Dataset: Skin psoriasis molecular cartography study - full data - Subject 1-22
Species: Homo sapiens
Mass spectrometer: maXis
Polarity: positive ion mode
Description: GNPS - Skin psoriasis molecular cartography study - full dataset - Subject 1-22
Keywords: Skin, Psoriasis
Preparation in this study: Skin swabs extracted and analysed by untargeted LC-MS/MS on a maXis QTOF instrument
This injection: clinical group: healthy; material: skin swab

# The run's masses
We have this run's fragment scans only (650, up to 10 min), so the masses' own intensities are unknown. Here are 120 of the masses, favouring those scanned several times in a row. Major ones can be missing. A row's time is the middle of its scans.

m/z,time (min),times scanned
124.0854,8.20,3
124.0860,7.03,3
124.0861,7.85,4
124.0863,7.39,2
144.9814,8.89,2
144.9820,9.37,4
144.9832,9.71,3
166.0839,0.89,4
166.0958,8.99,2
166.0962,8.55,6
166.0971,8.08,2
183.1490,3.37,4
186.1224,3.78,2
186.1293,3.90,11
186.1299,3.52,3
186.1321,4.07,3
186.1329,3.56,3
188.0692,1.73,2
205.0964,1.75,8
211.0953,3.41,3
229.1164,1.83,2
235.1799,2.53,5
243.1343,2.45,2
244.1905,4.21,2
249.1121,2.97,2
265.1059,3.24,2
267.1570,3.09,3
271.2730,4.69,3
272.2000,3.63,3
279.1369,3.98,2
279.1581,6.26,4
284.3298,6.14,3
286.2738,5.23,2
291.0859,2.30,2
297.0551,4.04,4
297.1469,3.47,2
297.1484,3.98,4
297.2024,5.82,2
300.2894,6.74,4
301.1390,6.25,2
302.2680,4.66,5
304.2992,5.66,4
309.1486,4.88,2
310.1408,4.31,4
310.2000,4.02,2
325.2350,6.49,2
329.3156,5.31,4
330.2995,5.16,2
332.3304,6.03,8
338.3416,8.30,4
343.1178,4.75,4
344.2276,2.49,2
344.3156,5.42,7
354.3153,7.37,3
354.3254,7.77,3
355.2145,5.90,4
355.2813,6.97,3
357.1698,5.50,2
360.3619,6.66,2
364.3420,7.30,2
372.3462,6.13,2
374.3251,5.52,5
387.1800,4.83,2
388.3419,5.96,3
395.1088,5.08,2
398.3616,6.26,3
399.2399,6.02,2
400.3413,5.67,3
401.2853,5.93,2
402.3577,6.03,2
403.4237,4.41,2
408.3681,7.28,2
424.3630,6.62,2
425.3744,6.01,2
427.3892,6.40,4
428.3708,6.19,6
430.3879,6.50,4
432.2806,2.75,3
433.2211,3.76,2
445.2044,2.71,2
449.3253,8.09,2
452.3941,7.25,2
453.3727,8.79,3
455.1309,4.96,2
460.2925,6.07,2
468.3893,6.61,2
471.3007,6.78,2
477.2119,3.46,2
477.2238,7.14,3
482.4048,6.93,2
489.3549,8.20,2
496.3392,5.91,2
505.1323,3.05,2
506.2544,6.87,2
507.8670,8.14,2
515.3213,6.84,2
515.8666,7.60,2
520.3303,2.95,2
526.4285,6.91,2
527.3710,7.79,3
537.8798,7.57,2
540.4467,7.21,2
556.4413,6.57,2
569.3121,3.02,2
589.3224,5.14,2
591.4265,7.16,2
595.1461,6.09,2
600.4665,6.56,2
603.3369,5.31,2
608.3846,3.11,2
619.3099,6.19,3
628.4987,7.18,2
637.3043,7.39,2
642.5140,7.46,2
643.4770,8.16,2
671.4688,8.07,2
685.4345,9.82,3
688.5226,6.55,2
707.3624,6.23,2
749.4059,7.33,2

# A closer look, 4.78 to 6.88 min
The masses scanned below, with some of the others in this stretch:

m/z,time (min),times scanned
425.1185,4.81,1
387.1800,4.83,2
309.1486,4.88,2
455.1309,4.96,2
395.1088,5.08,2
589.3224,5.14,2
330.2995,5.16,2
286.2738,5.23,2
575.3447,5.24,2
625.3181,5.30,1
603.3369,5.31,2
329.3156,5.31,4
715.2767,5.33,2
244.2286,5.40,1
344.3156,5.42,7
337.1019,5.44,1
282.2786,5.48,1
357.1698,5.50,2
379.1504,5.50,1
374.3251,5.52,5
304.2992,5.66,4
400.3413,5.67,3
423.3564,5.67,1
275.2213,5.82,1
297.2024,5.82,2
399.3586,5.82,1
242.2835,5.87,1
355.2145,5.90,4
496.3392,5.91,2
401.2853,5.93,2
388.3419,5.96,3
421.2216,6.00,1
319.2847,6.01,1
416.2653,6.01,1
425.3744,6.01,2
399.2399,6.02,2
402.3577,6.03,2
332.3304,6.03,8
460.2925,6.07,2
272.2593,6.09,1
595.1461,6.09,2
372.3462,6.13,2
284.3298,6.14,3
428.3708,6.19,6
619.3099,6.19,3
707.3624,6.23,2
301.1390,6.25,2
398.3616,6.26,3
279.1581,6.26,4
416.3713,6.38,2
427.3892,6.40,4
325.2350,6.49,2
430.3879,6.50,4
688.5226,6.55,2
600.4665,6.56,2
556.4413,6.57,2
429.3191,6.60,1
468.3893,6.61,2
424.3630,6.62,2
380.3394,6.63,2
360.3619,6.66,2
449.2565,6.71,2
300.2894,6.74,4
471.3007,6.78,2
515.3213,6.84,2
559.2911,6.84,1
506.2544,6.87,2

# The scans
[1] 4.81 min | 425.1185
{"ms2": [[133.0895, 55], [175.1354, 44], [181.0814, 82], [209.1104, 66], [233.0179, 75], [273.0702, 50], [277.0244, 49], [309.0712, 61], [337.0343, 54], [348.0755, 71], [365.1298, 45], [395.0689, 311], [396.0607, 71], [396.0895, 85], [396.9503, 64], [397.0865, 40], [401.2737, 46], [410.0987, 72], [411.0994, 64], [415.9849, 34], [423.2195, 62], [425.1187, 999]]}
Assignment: Ion C21H22NaO8+, likely [M+Na]+ of C21H22O8; structure open.

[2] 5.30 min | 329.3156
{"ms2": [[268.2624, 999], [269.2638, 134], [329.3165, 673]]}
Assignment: Likely N,N-dimethyl-3-(tetradecanoylamino)propan-1-amine oxide, CCCCCCCCCCCCCC(=O)NCCC[N+](C)(C)[O-] or a close isomer (C19H40N2O2, [M+H]+). (p = 0.74).
Assigned peaks:
  268.2624 = C17H34NO+
  329.3165 = C19H41N2O2+ (precursor)

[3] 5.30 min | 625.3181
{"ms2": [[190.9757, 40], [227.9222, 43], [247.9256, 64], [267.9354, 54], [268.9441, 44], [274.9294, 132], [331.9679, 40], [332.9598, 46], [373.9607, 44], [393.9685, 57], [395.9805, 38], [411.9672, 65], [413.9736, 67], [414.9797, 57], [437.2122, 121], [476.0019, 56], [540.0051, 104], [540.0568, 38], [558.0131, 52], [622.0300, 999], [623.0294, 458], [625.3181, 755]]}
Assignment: Ion formula probably C30H50NaO12+. This scan alone may not settle the call. Much of the strong signal is not assigned to this ion.

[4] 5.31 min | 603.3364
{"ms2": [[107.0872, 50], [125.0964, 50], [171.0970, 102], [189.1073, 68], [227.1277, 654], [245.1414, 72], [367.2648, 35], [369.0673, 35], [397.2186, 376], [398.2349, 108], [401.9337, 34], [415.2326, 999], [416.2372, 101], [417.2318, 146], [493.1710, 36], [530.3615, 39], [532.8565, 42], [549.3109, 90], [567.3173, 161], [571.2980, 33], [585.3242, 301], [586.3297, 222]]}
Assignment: Ion formula probably C30H51O12+.
Assigned peaks:
  125.0964 = C8H13O+
  227.1277 = C12H19O4+
  397.2186 = C21H33O7+
  415.2326 = C21H35O8+
  417.2318 = C17H37O11+
  567.3173 = C30H47O10+
  585.3242 = C30H49O11+
  586.3297 = C30H50O11+•

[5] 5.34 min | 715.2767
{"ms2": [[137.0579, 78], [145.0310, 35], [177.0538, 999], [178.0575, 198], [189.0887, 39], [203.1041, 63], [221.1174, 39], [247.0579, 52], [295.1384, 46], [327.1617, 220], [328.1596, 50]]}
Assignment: Ion formula probably C40H43O12+. This scan alone may not settle the call. (p = 0.69).
Assigned peaks:
  177.0538 = C10H9O3+
  295.1384 = C12H23O8+
Structure candidates for C40H42O12 [M+H]+, most likely first:
  COc1cc(C=CC(=O)OCC(Cc2ccc(O)c(OC)c2)C(COC(=O)C=Cc2ccc(O)c(OC)c2)Cc2ccc(O)c(OC)c2)ccc1O (0.28)
  COc1ccc(C=CC(=O)OCC(Cc2ccc(O)c(OC)c2)C(COC(=O)C=Cc2ccc(O)c(OC)c2)Cc2ccc(O)c(OC)c2)cc1O (0.06)
  COc1cc(C=CC(=O)Oc2ccc(CC(CO)C(CO)Cc3ccc(OC(=O)C=Cc4ccc(O)c(OC)c4)c(OC)c3)cc2OC)ccc1O (0.03)
  none of these (0.63)

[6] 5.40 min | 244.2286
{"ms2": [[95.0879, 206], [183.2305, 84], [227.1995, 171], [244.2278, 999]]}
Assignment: Ion formula probably C14H30NO2+. This scan alone may not settle the call.

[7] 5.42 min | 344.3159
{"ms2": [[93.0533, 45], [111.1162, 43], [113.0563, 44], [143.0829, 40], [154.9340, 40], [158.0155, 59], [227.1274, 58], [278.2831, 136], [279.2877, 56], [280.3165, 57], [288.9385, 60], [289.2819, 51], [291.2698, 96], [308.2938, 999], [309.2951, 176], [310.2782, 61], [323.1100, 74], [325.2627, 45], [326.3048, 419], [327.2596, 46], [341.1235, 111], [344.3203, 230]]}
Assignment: The ion is C20H42NO3+. This scan alone may not settle the call. (p = 0.98).
Assigned peaks:
  93.0533 = C3H9O3+
  111.1162 = C8H15+
  278.2831 = C19H36N+
  291.2698 = C20H35O+
  308.2938 = C20H38NO+
  326.3048 = C20H40NO2+

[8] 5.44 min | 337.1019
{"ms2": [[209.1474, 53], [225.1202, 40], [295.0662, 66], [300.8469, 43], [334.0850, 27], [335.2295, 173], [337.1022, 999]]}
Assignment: Ion formula probably C18H18NaO5+. Another ion of the same compound would help confirm this.

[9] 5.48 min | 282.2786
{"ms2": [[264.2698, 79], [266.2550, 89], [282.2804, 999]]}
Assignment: The ion is C18H36NO+. This scan alone may not settle the call.

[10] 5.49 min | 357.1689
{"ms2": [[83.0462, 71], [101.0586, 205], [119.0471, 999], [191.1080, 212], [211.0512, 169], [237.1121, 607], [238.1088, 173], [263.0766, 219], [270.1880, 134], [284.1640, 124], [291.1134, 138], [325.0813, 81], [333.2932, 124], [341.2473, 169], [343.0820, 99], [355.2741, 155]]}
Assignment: Ion formula probably C21H25O5+. This scan alone may not settle the call. Much of the strong signal is not assigned to this ion.

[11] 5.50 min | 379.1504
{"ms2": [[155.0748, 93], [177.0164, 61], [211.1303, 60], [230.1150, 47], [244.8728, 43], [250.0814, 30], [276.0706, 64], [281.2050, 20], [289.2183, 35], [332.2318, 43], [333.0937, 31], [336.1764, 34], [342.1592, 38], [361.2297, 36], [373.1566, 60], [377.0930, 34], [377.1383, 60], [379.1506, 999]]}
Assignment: Ion formula probably C21H24NaO5+. Another ion of the same compound would help confirm this.

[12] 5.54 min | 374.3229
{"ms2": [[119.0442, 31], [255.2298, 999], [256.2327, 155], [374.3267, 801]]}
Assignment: Ion formula probably C21H44NO4+. This scan alone may not settle the call. (p = 0.82).
Assigned peaks:
  255.2298 = C16H31O2+
  374.3267 = C21H44NO4+ (precursor)

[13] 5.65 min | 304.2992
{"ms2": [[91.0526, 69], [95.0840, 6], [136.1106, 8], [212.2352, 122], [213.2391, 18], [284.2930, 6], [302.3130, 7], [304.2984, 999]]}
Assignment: The ion is C21H38N+. This scan alone may not settle the call.

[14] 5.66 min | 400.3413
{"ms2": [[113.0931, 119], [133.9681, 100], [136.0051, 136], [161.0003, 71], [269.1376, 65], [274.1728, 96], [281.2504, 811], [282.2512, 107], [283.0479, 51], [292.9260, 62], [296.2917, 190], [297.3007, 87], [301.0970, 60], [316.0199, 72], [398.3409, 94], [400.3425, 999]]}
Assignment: Ion formula probably C23H46NO4+.

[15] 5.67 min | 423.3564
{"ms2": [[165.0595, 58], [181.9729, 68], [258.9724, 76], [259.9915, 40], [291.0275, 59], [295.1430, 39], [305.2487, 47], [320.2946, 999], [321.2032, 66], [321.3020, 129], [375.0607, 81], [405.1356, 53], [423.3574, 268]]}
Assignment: Ion formula probably C25H47N2O3+. This scan alone may not settle the call. (p = 0.72).
Assigned peaks:
  305.2487 = C20H33O2+
  320.2946 = C21H38NO+
  423.3574 = C25H47N2O3+ (precursor)
Structure candidates for C25H46N2O3 [M+H]+, most likely first:
  CCCCCC=CCC=CCCCCCCCC(=O)NCCC[N+](C)(C)CC(=O)[O-] (0.28)
  none of these (0.72)

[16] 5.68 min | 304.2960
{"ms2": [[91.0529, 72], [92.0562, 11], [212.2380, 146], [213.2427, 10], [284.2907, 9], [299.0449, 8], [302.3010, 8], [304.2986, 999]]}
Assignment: Ranked ion formulas (unconfirmed): C16H38N3O2+ 0.20.

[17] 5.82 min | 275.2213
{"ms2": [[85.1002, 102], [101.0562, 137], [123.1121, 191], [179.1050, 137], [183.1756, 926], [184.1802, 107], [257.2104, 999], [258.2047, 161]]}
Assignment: Probably MG 12:0, C15H30O4, as [M+H]+. (p = 0.88).
Assigned peaks:
  85.1002 = C6H13+
  183.1756 = C12H23O+
  257.2104 = C15H29O3+

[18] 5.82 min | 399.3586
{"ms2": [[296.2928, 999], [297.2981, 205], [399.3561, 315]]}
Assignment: Likely pendecamaine, CCCCCCCCCCCCCCCC(=O)NCCC[N+](C)(C)CC(=O)[O-] or a close isomer (C23H46N2O3, [M+H]+). This scan alone may not settle the call. (p = 0.76).
Assigned peaks:
  296.2928 = C19H38NO+
  399.3561 = C23H47N2O3+ (precursor)

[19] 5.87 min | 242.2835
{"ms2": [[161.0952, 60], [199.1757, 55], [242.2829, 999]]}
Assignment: The ion is C16H36N+. This scan alone may not settle the call.

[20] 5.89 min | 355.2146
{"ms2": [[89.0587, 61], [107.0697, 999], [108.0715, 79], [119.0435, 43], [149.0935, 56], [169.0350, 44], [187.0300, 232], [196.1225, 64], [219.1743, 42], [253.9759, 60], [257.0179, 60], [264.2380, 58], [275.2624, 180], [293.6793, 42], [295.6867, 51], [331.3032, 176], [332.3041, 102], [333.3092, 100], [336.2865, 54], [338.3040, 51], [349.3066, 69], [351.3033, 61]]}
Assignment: Likely 2-(2-dodecoxyethoxy)ethyl hydrogen sulfate, CCCCCCCCCCCCOCCOCCOS(=O)(=O)O or a close isomer (C16H34O6S, [M+H]+). (p = 0.71). Class: Organic sulfuric acids and derivatives. This scan alone may not settle the call.
Assigned peaks:
  89.0587 = C4H9O2+
  107.0697 = C4H11O3+
  219.1743 = C15H23O+

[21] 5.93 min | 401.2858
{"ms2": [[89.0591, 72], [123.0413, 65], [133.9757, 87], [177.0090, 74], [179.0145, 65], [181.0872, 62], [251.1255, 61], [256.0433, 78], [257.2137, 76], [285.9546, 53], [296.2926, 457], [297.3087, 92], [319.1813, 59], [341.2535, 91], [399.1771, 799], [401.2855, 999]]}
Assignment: Ion formula probably C20H42NaO6+. Another ion of the same compound would help confirm this.

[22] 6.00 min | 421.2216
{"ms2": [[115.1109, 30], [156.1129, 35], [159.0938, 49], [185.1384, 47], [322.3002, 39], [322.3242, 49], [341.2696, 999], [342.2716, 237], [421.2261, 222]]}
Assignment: The ion is C18H38NaO7S+. This scan alone may not settle the call.

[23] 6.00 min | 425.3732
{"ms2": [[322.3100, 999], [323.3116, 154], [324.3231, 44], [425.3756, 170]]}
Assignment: Tentatively CCCCCCCCC=CCCCCCCCC(=O)NCCC[N+](C)(C)CC(=O)[O-] or a related isomer (C25H48N2O3, [M+H]+). (p = 0.69).
Assigned peaks:
  322.3100 = C21H40NO+
  425.3756 = C25H49N2O3+ (precursor)

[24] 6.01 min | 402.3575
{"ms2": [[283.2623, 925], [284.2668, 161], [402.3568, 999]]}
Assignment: Likely 2-hexadecanoyloxyethyl-bis(2-hydroxyethyl)-methylazanium, CCCCCCCCCCCCCCCC(=O)OCC[N+](C)(CCO)CCO or a close isomer (C23H48NO4, [M]+). (p = 0.70).
Assigned peaks:
  283.2623 = C18H35O2+
  402.3568 = C23H48NO4+ (precursor)

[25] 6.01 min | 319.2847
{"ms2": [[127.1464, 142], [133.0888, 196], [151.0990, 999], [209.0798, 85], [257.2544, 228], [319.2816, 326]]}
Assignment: Ion formula probably C18H39O4+. Much of the strong signal is not assigned to this ion.

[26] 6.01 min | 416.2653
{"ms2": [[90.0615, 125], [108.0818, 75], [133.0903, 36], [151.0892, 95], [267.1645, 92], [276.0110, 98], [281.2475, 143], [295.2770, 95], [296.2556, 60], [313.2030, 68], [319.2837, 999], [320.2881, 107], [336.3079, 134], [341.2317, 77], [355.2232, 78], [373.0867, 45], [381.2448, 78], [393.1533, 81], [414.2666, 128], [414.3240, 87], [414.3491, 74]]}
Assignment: Likely 2-[2-(2-dodecoxyethoxy)ethoxy]ethyl hydrogen sulfate, CCCCCCCCCCCCOCCOCCOCCOS(=O)(=O)O or a close isomer (C18H38O7S, [M+NH4]+). This scan alone may not settle the call. (p = 0.71).
Assigned peaks:
  319.2837 = C18H39O4+

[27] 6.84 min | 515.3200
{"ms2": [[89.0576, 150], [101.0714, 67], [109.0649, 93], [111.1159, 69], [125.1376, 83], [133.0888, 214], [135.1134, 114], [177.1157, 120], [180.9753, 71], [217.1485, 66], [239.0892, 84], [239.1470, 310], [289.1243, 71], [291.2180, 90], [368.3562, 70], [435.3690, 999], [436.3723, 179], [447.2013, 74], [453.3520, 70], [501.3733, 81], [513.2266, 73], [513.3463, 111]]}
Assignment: Ion formula probably C24H51O9S+. This scan alone may not settle the call. (p = 0.64).
Assigned peaks:
  109.0649 = C7H9O+
  111.1159 = C8H15+
  239.0892 = C16H15S+
  291.2180 = C15H31O5+
  435.3690 = C24H51O6+
Structure candidates for C24H50O9S [M+H]+, most likely first:
  CCCCCCCCCCCCCCOCCOCCOCCOCCOCCOS(=O)(=O)O (0.23)
  CCCCCCCCCCOCCCOCCCOCCCOCCCOCCOS(=O)(=O)O (0.07)
  none of these (0.70)

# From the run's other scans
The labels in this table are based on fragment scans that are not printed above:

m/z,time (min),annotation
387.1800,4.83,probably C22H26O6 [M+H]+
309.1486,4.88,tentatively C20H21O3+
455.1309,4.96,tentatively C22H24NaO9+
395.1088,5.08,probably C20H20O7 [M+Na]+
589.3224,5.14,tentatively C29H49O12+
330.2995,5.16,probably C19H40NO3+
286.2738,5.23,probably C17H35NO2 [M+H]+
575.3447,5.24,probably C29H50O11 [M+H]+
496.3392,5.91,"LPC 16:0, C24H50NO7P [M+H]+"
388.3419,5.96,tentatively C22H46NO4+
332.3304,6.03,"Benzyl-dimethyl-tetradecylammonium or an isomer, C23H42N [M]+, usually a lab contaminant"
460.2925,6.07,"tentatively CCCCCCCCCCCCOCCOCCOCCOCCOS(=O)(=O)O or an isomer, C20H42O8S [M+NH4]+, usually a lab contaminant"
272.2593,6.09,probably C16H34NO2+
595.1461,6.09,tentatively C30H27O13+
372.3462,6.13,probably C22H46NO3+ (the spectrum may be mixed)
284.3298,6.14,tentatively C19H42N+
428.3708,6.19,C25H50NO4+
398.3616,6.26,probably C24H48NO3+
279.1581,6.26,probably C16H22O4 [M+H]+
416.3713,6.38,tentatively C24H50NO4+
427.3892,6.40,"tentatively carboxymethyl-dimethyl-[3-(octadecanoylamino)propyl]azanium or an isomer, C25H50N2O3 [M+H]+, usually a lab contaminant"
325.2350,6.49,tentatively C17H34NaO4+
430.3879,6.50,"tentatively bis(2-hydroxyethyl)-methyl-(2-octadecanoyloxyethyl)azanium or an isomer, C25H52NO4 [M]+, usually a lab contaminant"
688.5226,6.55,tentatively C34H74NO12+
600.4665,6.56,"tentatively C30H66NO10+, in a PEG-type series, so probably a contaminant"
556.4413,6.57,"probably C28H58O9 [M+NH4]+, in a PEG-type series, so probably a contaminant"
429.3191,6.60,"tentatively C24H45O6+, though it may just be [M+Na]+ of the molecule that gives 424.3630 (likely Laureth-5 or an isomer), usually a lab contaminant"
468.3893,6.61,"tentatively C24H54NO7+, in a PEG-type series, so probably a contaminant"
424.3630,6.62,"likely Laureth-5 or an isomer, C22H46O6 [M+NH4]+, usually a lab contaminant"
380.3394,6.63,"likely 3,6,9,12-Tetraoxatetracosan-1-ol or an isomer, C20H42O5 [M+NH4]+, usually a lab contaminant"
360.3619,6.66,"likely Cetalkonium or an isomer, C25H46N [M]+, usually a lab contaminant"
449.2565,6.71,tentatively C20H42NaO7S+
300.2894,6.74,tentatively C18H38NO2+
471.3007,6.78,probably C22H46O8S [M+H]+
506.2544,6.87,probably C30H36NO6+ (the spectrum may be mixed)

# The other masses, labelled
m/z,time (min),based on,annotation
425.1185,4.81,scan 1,probably C21H22O8 [M+Na]+
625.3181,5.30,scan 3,tentatively C30H50NaO12+ (the spectrum may be mixed)
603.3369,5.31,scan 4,tentatively C30H51O12+
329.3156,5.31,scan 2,"likely N,N-dimethyl-3-(tetradecanoylamino)propan-1-amine oxide or an isomer, C19H40N2O2 [M+H]+, usually a lab contaminant"
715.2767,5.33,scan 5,tentatively C40H43O12+
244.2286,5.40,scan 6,tentatively C14H30NO2+
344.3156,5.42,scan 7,probably C20H42NO3+
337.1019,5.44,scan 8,tentatively C18H18NaO5+
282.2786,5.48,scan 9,probably C18H36NO+
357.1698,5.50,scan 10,tentatively C21H25O5+ (the spectrum may be mixed)
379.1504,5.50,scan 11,tentatively C21H24NaO5+
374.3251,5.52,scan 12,tentatively C21H44NO4+
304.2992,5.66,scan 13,probably C21H38N+
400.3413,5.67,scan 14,tentatively C23H46NO4+
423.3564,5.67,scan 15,tentatively C25H47N2O3+
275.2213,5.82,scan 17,"likely MG 12:0, C15H30O4 [M+H]+"
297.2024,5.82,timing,probably [M+Na]+ of the molecule that gives 275.2213 (likely MG 12:0)
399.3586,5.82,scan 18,"likely pendecamaine or an isomer, C23H46N2O3 [M+H]+, usually a lab contaminant"
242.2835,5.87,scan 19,probably C16H36N+
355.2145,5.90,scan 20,"likely 2-(2-dodecoxyethoxy)ethyl hydrogen sulfate or an isomer, C16H34O6S [M+H]+, usually a lab contaminant"
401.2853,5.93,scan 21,tentatively C20H42NaO6+
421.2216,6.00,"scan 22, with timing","probably [M+Na]+ of the molecule that gives 416.2653 (C18H38O7S), usually a lab contaminant"
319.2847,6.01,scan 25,tentatively C18H39O4+ (the spectrum may be mixed)
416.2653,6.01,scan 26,"likely 2-[2-(2-dodecoxyethoxy)ethoxy]ethyl hydrogen sulfate or an isomer, C18H38O7S [M+NH4]+, usually a lab contaminant"
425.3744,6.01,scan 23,"tentatively CCCCCCCCC=CCCCCCCCC(=O)NCCC[N+](C)(C)CC(=O)[O-] or an isomer, C25H48N2O3 [M+H]+, usually a lab contaminant"
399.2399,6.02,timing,"probably [M+H]+ of the molecule that gives 416.2653 (C18H38O7S), usually a lab contaminant"
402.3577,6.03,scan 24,"likely 2-hexadecanoyloxyethyl-bis(2-hydroxyethyl)-methylazanium or an isomer, C23H48NO4 [M]+, usually a lab contaminant"
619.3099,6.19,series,"probably an ethoxylated polymer, in a series with steps of C2H4O"
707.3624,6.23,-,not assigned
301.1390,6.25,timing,probably [M+Na]+ of the molecule that gives 279.1581 (C16H22O4)
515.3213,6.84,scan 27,tentatively C24H51O9S+
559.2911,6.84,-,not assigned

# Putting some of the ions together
- At 5.82 min, 2 masses probably come from one molecule, likely MG 12:0 (C15H30O4): 275.2213 [M+H]+ and 297.2024 [M+Na]+.
- At 6.01 min, 3 masses probably come from one molecule, likely 2-[2-(2-dodecoxyethoxy)ethoxy]ethyl hydrogen sulfate or an isomer (C18H38O7S), usually a lab contaminant: 416.2653 [M+NH4]+, 399.2399 [M+H]+ and 421.2216 [M+Na]+.
- At 6.26 min, 2 masses probably come from one molecule, C16H22O4: 279.1581 [M+H]+ and 301.1390 [M+Na]+.